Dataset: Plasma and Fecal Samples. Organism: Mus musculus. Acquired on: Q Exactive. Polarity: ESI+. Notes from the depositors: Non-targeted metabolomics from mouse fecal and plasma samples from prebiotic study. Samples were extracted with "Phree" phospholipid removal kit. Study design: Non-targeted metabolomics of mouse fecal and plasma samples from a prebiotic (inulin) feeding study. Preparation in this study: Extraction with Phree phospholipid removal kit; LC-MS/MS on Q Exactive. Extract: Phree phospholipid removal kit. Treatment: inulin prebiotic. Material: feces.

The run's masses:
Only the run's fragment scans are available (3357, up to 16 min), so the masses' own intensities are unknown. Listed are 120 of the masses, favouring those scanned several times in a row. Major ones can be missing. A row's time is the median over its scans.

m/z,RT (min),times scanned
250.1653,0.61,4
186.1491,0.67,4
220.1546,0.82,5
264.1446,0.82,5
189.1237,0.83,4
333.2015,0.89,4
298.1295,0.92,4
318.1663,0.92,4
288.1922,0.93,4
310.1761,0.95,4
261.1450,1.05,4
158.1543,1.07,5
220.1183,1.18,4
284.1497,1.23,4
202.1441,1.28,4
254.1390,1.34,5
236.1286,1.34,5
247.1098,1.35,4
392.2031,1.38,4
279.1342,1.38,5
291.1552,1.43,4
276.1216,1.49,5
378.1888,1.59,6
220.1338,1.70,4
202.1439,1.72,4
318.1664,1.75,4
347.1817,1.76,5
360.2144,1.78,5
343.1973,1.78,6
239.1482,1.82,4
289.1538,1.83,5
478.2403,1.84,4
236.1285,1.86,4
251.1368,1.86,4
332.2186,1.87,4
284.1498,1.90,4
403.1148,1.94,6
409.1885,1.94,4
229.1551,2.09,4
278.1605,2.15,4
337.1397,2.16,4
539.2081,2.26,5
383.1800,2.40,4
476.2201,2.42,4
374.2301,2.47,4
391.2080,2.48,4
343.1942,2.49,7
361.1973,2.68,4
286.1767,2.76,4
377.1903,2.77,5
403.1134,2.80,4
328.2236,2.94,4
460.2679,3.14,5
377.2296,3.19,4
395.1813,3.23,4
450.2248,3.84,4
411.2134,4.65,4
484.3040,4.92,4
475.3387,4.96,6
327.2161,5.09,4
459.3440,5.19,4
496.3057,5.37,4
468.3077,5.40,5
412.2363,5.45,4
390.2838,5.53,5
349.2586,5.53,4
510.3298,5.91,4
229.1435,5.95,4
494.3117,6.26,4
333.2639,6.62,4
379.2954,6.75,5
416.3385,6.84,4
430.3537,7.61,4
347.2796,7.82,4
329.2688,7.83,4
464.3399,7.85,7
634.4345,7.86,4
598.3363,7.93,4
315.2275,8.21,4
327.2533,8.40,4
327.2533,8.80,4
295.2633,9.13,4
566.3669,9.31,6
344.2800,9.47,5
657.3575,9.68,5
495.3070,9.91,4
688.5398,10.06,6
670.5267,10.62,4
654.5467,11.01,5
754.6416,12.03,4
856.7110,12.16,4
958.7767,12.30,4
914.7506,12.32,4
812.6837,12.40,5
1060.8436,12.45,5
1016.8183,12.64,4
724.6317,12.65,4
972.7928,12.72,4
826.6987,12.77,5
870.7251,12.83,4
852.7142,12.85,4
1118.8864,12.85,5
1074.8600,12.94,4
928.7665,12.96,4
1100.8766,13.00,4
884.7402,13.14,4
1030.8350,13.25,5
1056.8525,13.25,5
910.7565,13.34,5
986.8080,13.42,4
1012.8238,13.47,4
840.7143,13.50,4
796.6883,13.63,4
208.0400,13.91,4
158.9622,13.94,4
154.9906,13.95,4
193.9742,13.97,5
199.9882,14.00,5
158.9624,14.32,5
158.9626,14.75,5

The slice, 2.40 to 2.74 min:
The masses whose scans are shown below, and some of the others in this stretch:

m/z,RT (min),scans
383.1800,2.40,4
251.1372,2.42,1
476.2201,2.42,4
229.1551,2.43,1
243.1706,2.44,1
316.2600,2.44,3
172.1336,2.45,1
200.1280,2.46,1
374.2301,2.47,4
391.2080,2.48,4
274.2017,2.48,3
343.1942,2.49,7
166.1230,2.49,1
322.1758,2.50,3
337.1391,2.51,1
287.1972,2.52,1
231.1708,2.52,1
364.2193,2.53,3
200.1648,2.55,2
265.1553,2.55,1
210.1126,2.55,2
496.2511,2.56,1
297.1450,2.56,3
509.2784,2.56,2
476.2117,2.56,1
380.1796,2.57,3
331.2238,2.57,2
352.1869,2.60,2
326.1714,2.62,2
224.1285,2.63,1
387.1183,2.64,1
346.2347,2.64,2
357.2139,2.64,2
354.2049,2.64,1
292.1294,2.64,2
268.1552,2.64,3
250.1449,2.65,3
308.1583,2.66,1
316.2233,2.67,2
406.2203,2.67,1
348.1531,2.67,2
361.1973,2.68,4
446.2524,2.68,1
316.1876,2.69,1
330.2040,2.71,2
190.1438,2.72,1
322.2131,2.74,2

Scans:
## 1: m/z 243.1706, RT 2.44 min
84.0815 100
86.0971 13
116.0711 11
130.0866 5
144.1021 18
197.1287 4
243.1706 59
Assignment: The ion is C12H23N2O3+.
Peaks: 84.0815 C5H10N+; 86.0971 C5H12N+; 116.0711 C5H10NO2+; 130.0866 C6H12NO2+; 144.1021 C7H14NO2+ loss of C5H9NO; 243.1706 C12H23N2O3+ (precursor)

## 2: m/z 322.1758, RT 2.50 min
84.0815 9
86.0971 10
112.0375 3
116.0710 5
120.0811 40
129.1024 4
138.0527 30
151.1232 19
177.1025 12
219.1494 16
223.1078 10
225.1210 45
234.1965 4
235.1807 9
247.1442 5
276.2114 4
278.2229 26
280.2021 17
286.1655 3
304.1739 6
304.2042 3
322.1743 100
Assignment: Ion C14H25N3NaO4+, likely [M+Na]+ of C14H25N3O4; structure open.
Peaks: 84.0815 C5H10N+; 86.0971 C5H12N+; 112.0375 C3H7NNaO2+; 116.0710 C5H10NO2+; 120.0811 C8H10N+; 129.1024 C6H13N2O+; 138.0527 C5H9NNaO2+; 151.1232 C9H15N2+; 177.1025 C10H13N2O+; 219.1494 C13H19N2O+; 223.1078 C11H15N2O3+; 225.1210 C9H18N2NaO3+ loss of C5H7NO; 235.1807 C14H23N2O+ loss of H2NNaO3; 247.1442 C14H19N2O2+; 322.1743 C14H25N3NaO4+ (precursor)

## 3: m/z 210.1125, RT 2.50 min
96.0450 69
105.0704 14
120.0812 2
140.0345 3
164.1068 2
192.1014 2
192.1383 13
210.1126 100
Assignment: The ion is C11H16NO3+.
Peaks: 96.0450 C5H6NO+; 105.0704 C8H9+; 210.1126 C11H16NO3+ (precursor)
Possible structures for C11H15NO3 [M+H]+ (probability): 11% O=C(CCCCCO)Oc1cccnc1 (in silico); 89% none of these

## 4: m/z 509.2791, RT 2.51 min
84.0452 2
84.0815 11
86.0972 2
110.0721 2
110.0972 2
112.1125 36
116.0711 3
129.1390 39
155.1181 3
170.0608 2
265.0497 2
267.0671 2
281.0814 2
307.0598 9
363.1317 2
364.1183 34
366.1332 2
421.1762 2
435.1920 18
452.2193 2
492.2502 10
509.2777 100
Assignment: Ion C28H37N4O5+, likely [M+H]+ of C28H36N4O5; structure open. A better scan would help confirm this.
Peaks: 84.0452 C4H6NO+; 84.0815 C5H10N+; 86.0972 C5H12N+; 110.0721 C5H8N3+; 110.0972 C7H12N+; 112.1125 C7H14N+; 116.0711 C5H10NO2+; 129.1390 C7H17N2+; 155.1181 C8H15N2O+; 170.0608 C11H8NO+; 265.0497 C16H9O4+; 281.0814 C17H13O4+; 364.1183 C21H18NO5+; 421.1762 C24H25N2O5+ loss of C4H12N2; 435.1920 C25H27N2O5+ loss of C3H10N2; 452.2193 C25H30N3O5+ loss of C3H7N; 492.2502 C28H34N3O5+ loss of NH3; 509.2777 C28H37N4O5+ (precursor)

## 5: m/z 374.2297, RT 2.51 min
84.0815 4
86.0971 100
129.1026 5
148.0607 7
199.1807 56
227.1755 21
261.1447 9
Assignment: [M+H]+ of C17H31N3O6; a weak lead is Ile-Ile-Glu, CCC(C)C(N)C(=O)NC(C(=O)NC(CCC(=O)O)C(=O)O)C(C)CC or something close to it.
Peaks: 84.0815 C5H10N+; 86.0971 C5H12N+; 129.1026 C6H13N2O+; 148.0607 C5H10NO4+; 199.1807 C11H23N2O+; 227.1755 C12H23N2O2+; 261.1447 C11H21N2O5+
Possible structures for C17H31N3O6 [M+H]+ (probability): 17% Ile-Ile-Glu, CCC(C)C(N)C(=O)NC(C(=O)NC(CCC(=O)O)C(=O)O)C(C)CC; 10% Leu-Leu-Glu, CC(C)CC(N)C(=O)NC(CC(C)C)C(=O)NC(CCC(=O)O)C(=O)O; 7% Ile-Leu-Glu, CCC(C)C(N)C(=O)NC(CC(C)C)C(=O)NC(CCC(=O)O)C(=O)O; 5% Leu-Ile-Glu, CCC(C)C(NC(=O)C(N)CC(C)C)C(=O)NC(CCC(=O)O)C(=O)O; 61% none of these

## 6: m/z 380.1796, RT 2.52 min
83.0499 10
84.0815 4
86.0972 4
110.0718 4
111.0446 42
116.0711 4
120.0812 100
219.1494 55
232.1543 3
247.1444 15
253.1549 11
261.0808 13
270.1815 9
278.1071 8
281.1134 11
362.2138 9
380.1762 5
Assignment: Best ion formula, uncertain: C18H26N3O6+.
Peaks: 83.0499 C5H7O+; 84.0815 C5H10N+; 110.0718 C5H8N3+; 111.0446 C6H7O2+; 120.0812 C8H10N+; 219.1494 C13H19N2O+; 247.1444 C14H19N2O2+; 253.1549 C13H21N2O3+; 281.1134 C13H17N2O5+ loss of C5H9NO

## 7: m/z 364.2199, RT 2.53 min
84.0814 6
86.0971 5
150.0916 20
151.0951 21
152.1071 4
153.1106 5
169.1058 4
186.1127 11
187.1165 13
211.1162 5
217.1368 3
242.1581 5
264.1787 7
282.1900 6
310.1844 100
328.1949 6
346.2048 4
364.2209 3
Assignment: Small ions: 86.0971 C5H12N+, 84.0814 C5H10N+.

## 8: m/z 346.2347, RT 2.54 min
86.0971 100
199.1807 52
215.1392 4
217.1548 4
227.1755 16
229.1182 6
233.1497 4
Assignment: [M+H]+ of C16H31N3O5; a weak lead is Leu-Leu-Thr, CC(C)CC(N)C(=O)NC(CC(C)C)C(=O)NC(C(=O)O)C(C)O or something close to it.
Peaks: 86.0971 C5H12N+; 199.1807 C11H23N2O+; 215.1392 C10H19N2O3+; 217.1548 C10H21N2O3+; 227.1755 C12H23N2O2+; 229.1182 C10H17N2O4+

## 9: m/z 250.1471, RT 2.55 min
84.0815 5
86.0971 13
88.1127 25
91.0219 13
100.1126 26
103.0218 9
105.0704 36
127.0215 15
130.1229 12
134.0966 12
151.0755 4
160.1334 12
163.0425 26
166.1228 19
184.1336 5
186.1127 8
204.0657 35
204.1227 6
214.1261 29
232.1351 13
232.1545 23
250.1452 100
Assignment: Neutral losses: 2 H2O to 214.1261. Small ions: 100.1126 C6H14N+, 88.1127 C5H14N+, 86.0971 C5H12N+, 84.0815 C5H10N+. Possible markers: 86.0971 (leucine or isoleucine immonium), 84.0815 (lysine or pipecolate immonium).

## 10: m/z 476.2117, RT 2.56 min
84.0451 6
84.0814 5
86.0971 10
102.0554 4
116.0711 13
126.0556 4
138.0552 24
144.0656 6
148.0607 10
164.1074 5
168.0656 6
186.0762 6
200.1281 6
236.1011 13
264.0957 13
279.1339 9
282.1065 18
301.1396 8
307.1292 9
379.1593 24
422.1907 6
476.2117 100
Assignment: Ion C20H31N5NaO7+, likely [M+Na]+ of C20H31N5O7; structure open.
Peaks: 84.0451 C4H6NO+; 84.0814 C5H10N+; 86.0971 C5H12N+; 102.0554 C4H8NO2+; 116.0711 C5H10NO2+; 126.0556 C6H8NO2+; 138.0552 C7H8NO2+; 144.0656 C6H10NO3+; 164.1074 C10H14NO+; 168.0656 C8H10NO3+; 200.1281 C10H18NO3+; 236.1011 C9H15N3NaO3+; 279.1339 C14H19N2O4+; 301.1396 C13H21N2O6+; 307.1292 C15H19N2O5+; 379.1593 C15H24N4NaO6+ loss of C5H7NO; 422.1907 C18H29N3NaO7+ loss of C2H2N2; 476.2117 C20H31N5NaO7+ (precursor)

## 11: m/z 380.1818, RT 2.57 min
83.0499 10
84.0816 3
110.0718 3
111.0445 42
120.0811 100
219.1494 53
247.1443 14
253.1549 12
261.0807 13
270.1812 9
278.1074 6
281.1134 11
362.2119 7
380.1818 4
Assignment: Best ion formula, uncertain: C18H26N3O6+.
Peaks: 83.0499 C5H7O+; 111.0445 C6H7O2+; 120.0811 C8H10N+; 219.1494 C13H19N2O+; 247.1443 C14H19N2O2+; 253.1549 C13H21N2O3+; 281.1134 C13H17N2O5+ loss of C5H9NO; 380.1818 C18H26N3O6+ (precursor)

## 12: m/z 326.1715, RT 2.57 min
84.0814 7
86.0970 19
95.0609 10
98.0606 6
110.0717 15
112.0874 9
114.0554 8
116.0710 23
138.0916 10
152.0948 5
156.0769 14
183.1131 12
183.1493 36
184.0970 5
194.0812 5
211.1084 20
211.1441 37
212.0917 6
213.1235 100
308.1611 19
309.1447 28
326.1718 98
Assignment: [M+H]+ of C15H23N3O5; a weak lead is O=C(O)C1CCCN1C(=O)C1CCCN1C(=O)C1CC(O)CN1 or something close to it.
Peaks: 84.0814 C5H10N+; 86.0970 C5H12N+; 95.0609 C5H7N2+; 98.0606 C5H8NO+; 110.0717 C5H8N3+; 112.0874 C5H10N3+; 114.0554 C5H8NO2+; 116.0710 C5H10NO2+; 138.0916 C8H12NO+; 156.0769 C6H10N3O2+; 183.1131 C9H15N2O2+; 183.1493 C10H19N2O+; 184.0970 C9H14NO3+; 194.0812 C10H12NO3+; 211.1084 C10H15N2O3+; 211.1441 C11H19N2O2+; 212.0917 C10H14NO4+; 213.1235 C10H17N2O3+; 308.1611 C15H22N3O4+ loss of H2O; 309.1447 C15H21N2O5+ loss of NH3; 326.1718 C15H24N3O5+ (precursor)

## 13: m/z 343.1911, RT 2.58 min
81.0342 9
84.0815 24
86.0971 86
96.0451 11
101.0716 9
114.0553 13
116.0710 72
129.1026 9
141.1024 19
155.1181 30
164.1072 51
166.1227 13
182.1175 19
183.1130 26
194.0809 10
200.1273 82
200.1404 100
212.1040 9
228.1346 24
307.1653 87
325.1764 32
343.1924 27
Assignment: Small ions: 129.1026 C6H13N2O+, 116.0710 C5H10NO2+, 114.0553 C5H8NO2+, 101.0716 C4H9N2O+, 96.0451 C5H6NO+, 86.0971 C5H12N+, 84.0815 C5H10N+, 81.0342 C5H5O+. Possible markers: 86.0971 (leucine or isoleucine immonium), 84.0815 (lysine or pipecolate immonium).

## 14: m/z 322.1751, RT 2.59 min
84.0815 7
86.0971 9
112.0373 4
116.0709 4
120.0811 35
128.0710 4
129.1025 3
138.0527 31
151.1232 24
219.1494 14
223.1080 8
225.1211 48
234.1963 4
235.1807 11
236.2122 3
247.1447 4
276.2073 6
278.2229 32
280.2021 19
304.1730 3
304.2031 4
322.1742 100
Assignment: Ion C14H25N3NaO4+, likely [M+Na]+ of C14H25N3O4; structure open.
Peaks: 84.0815 C5H10N+; 86.0971 C5H12N+; 112.0373 C3H7NNaO2+; 116.0709 C5H10NO2+; 120.0811 C8H10N+; 128.0710 C6H10NO2+; 129.1025 C6H13N2O+; 138.0527 C5H9NNaO2+; 151.1232 C9H15N2+; 219.1494 C13H19N2O+; 223.1080 C11H15N2O3+; 225.1211 C9H18N2NaO3+ loss of C5H7NO; 235.1807 C14H23N2O+ loss of H2NNaO3; 247.1447 C14H19N2O2+; 322.1742 C14H25N3NaO4+ (precursor)

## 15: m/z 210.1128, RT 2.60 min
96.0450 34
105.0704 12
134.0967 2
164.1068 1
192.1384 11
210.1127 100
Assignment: Ion C11H16NO3+, likely [M+H]+ of C11H15NO3; structure open.
Peaks: 96.0450 C5H6NO+; 105.0704 C8H9+; 134.0967 C9H12N+ loss of C2H4O3; 164.1068 C10H14NO+ loss of CH2O2; 210.1127 C11H16NO3+ (precursor)
Possible structures for C11H15NO3 [M+H]+ (probability): 6% O=C(CCCCCO)Oc1cccnc1 (in silico); 4% 4-methyl-2-(2-oxo-1-pyridinyl)pentanoic acid, CC(C)CC(C(=O)O)n1ccccc1=O; 3% CCC(C)C(C(=O)O)n1ccccc1=O (in silico); 87% none of these

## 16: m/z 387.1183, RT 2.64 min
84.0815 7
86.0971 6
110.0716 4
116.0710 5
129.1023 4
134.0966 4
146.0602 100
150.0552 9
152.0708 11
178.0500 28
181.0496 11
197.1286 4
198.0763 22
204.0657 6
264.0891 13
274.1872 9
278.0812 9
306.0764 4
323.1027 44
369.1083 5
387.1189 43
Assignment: Best ion formula, uncertain: C19H19N2O7+.
Peaks: 84.0815 C5H10N+; 86.0971 C5H12N+; 116.0710 C5H10NO2+; 146.0602 C9H8NO+; 150.0552 C8H8NO2+; 152.0708 C8H10NO2+; 178.0500 C9H8NO3+; 181.0496 C9H9O4+; 198.0763 C9H12NO4+; 204.0657 C11H10NO3+; 264.0891 C16H12N2O2+•; 278.0812 C17H12NO3+; 306.0764 C18H12NO4+; 323.1027 C18H15N2O4+ loss of CH2O2 + H2O; 369.1083 C19H17N2O6+ loss of H2O; 387.1189 C19H19N2O7+ (precursor)

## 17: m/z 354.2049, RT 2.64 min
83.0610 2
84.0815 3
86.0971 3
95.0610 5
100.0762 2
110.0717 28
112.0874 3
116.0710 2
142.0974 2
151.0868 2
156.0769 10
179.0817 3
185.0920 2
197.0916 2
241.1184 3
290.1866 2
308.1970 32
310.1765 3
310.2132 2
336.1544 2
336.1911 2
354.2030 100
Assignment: Ion C17H28N3O5+, likely [M+H]+ of C17H27N3O5; structure open.
Peaks: 83.0610 C4H7N2+; 84.0815 C5H10N+; 86.0971 C5H12N+; 95.0610 C5H7N2+; 100.0762 C5H10NO+; 110.0717 C5H8N3+; 112.0874 C5H10N3+; 116.0710 C5H10NO2+; 142.0974 C6H12N3O+; 151.0868 C8H11N2O+; 156.0769 C6H10N3O2+; 179.0817 C9H11N2O2+; 185.0920 C8H13N2O3+; 197.0916 C9H13N2O3+; 241.1184 C11H17N2O4+; 290.1866 C16H24N3O2+ loss of CH2O2 + H2O; 308.1970 C16H26N3O3+ loss of CH2O2; 310.1765 C15H24N3O4+ loss of C2H4O; 310.2132 C16H28N3O3+ loss of CO2; 336.1911 C17H26N3O4+ loss of H2O; 354.2030 C17H28N3O5+ (precursor)
Possible structures for C17H27N3O5 [M+H]+ (probability): 19% O=C(O)CCCCCCCCCC(=O)NC(Cc1cnc[nH]1)C(=O)O (in silico); 81% none of these

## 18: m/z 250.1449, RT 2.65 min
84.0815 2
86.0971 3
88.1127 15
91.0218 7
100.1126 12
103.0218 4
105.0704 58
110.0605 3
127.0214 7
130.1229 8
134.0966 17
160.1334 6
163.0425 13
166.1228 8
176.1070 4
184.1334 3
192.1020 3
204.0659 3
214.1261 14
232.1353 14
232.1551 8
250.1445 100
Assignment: Best ion formula, uncertain: C14H20NO3+.
Peaks: 86.0971 C5H12N+; 88.1127 C5H14N+; 100.1126 C6H14N+; 105.0704 C8H9+; 110.0605 C6H8NO+; 130.1229 C7H16NO+; 134.0966 C9H12N+; 166.1228 C10H16NO+ loss of C4H4O2; 176.1070 C11H14NO+ loss of C3H6O2; 184.1334 C10H18NO2+ loss of C4H2O; 192.1020 C11H14NO2+ loss of C3H6O; 250.1445 C14H20NO3+ (precursor)

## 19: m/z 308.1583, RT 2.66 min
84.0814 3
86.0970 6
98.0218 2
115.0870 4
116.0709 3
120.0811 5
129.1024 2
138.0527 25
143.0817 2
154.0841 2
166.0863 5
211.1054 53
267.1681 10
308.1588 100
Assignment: Ion C13H23N3NaO4+, likely [M+Na]+ of C13H23N3O4; structure open.
Peaks: 84.0814 C5H10N+; 86.0970 C5H12N+; 98.0218 C2H5NNaO2+; 115.0870 C5H11N2O+; 116.0709 C5H10NO2+; 120.0811 C8H10N+; 138.0527 C5H9NNaO2+; 143.0817 C6H11N2O2+; 166.0863 C9H12NO2+; 211.1054 C8H16N2NaO3+ loss of C5H7NO; 308.1588 C13H23N3NaO4+ (precursor)

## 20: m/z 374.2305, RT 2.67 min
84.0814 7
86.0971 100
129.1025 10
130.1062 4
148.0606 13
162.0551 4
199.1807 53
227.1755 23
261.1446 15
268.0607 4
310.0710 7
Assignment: [M+H]+ of C17H31N3O6; a weak lead is Ile-Ile-Glu, CCC(C)C(N)C(=O)NC(C(=O)NC(CCC(=O)O)C(=O)O)C(C)CC or something close to it.
Peaks: 84.0814 C5H10N+; 86.0971 C5H12N+; 129.1025 C6H13N2O+; 148.0606 C5H10NO4+; 199.1807 C11H23N2O+; 227.1755 C12H23N2O2+; 261.1446 C11H21N2O5+
Possible structures for C17H31N3O6 [M+H]+ (probability): 16% Ile-Ile-Glu, CCC(C)C(N)C(=O)NC(C(=O)NC(CCC(=O)O)C(=O)O)C(C)CC; 10% Leu-Leu-Glu, CC(C)CC(N)C(=O)NC(CC(C)C)C(=O)NC(CCC(=O)O)C(=O)O; 7% Ile-Leu-Glu, CCC(C)C(N)C(=O)NC(CC(C)C)C(=O)NC(CCC(=O)O)C(=O)O; 5% Leu-Ile-Glu, CCC(C)C(NC(=O)C(N)CC(C)C)C(=O)NC(CCC(=O)O)C(=O)O; 62% none of these

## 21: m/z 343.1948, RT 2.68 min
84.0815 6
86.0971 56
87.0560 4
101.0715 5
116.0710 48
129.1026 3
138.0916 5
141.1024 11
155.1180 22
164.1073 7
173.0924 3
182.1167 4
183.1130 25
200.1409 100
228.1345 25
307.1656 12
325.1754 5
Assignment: Small ions: 116.0710 C5H10NO2+, 101.0715 C4H9N2O+, 86.0971 C5H12N+, 84.0815 C5H10N+. Possible markers: 86.0971 (leucine or isoleucine immonium).

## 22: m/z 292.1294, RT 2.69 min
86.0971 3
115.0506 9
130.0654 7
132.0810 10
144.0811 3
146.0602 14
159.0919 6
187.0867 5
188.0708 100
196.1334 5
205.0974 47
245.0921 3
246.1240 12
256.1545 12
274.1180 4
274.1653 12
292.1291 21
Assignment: [M+H]+ of C14H17N3O4; probably NC(CO)C(=O)NC(Cc1c[nH]c2ccccc12)C(=O)O or a near isomer. Likely class: Carboxylic acids and derivatives.
Peaks: 115.0506 C4H7N2O2+; 130.0654 C9H8N+; 132.0810 C9H10N+; 146.0602 C9H8NO+; 159.0919 C10H11N2+; 187.0867 C11H11N2O+; 188.0708 C11H10NO2+; 196.1334 C11H18NO2+ loss of C3N2O2; 205.0974 C11H13N2O2+ loss of C3H5NO2; 246.1240 C13H16N3O2+ loss of CH2O2; 292.1291 C14H18N3O4+ (precursor)

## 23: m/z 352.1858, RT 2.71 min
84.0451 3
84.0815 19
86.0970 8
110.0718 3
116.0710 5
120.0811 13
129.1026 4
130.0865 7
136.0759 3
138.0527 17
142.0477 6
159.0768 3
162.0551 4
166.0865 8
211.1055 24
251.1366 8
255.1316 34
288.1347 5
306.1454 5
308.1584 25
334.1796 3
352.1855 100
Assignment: Ion C15H27N3NaO5+, likely [M+Na]+ of C15H27N3O5; structure open. Likely class: Carboxylic acids and derivatives.
Peaks: 84.0451 C4H6NO+; 84.0815 C5H10N+; 86.0970 C5H12N+; 110.0718 C5H8N3+; 116.0710 C5H10NO2+; 120.0811 C8H10N+; 129.1026 C6H13N2O+; 130.0865 C6H12NO2+; 136.0759 C8H10NO+; 138.0527 C5H9NNaO2+; 142.0477 C4H9NNaO3+; 159.0768 C6H11N2O3+; 162.0551 C9H8NO2+; 166.0865 C9H12NO2+; 211.1055 C8H16N2NaO3+; 251.1366 C11H20N2NaO3+; 255.1316 C10H20N2NaO4+ loss of C5H7NO; 308.1584 C13H23N3NaO4+ loss of C2H4O; 352.1855 C15H27N3NaO5+ (precursor)

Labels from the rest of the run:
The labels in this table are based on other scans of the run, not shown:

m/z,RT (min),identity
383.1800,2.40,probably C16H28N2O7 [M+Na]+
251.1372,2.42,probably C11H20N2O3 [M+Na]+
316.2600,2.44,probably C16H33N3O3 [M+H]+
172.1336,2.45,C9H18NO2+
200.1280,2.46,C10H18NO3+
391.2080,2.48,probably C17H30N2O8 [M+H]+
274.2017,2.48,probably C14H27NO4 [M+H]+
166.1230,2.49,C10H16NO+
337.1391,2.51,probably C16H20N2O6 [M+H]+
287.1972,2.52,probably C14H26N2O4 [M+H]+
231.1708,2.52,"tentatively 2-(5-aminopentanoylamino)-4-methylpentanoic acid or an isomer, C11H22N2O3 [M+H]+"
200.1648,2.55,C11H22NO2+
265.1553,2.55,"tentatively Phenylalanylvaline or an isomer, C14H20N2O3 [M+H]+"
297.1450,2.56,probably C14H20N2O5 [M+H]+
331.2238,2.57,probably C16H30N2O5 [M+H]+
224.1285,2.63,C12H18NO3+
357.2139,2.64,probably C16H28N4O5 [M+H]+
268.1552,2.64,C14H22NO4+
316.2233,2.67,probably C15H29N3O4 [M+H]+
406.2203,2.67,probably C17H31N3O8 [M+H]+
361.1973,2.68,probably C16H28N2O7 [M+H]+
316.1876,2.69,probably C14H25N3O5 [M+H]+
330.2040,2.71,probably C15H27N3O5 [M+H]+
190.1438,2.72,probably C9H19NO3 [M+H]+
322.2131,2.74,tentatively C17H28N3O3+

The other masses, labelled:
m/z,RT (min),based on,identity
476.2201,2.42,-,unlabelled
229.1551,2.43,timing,probably [M+H]+ of the molecule that gives 251.1372 (C11H20N2O3)
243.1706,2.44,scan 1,C12H23N2O3+
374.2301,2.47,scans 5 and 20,"tentatively Ile-Ile-Glu or an isomer, C17H31N3O6 [M+H]+"
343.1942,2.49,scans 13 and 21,unlabelled
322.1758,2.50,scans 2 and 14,probably C14H25N3O4 [M+Na]+
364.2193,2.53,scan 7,unlabelled
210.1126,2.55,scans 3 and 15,probably C11H15NO3 [M+H]+
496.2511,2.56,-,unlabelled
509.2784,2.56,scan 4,probably C28H36N4O5 [M+H]+
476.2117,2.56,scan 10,probably C20H31N5O7 [M+Na]+
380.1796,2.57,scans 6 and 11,tentatively C18H26N3O6+
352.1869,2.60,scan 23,probably C15H27N3O5 [M+Na]+
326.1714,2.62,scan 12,"tentatively O=C(O)C1CCCN1C(=O)C1CCCN1C(=O)C1CC(O)CN1 or an isomer, C15H23N3O5 [M+H]+"
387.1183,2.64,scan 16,tentatively C19H19N2O7+
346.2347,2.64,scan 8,"tentatively Leu-Leu-Thr or an isomer, C16H31N3O5 [M+H]+"
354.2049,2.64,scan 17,probably C17H27N3O5 [M+H]+
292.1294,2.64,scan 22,"likely NC(CO)C(=O)NC(Cc1c[nH]c2ccccc12)C(=O)O or an isomer, C14H17N3O4 [M+H]+"
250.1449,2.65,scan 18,tentatively C14H20NO3+
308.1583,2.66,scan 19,probably C13H23N3O4 [M+Na]+
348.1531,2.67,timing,probably [M+Na]+ of the molecule that gives 326.1714 (tentatively O=C(O)C1CCCN1C(=O)C1CCCN1C(=O)C1CC(O)CN1 or an isomer)
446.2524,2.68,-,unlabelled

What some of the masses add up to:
- At 2.42 min, 2 masses probably come from one molecule, C11H20N2O3: 251.1372 [M+Na]+ and 229.1551 [M+H]+.
- At 2.62 min, 2 masses probably come from one molecule, tentatively O=C(O)C1CCCN1C(=O)C1CCCN1C(=O)C1CC(O)CN1 or an isomer (C15H23N3O5): 326.1714 [M+H]+ and 348.1531 [M+Na]+.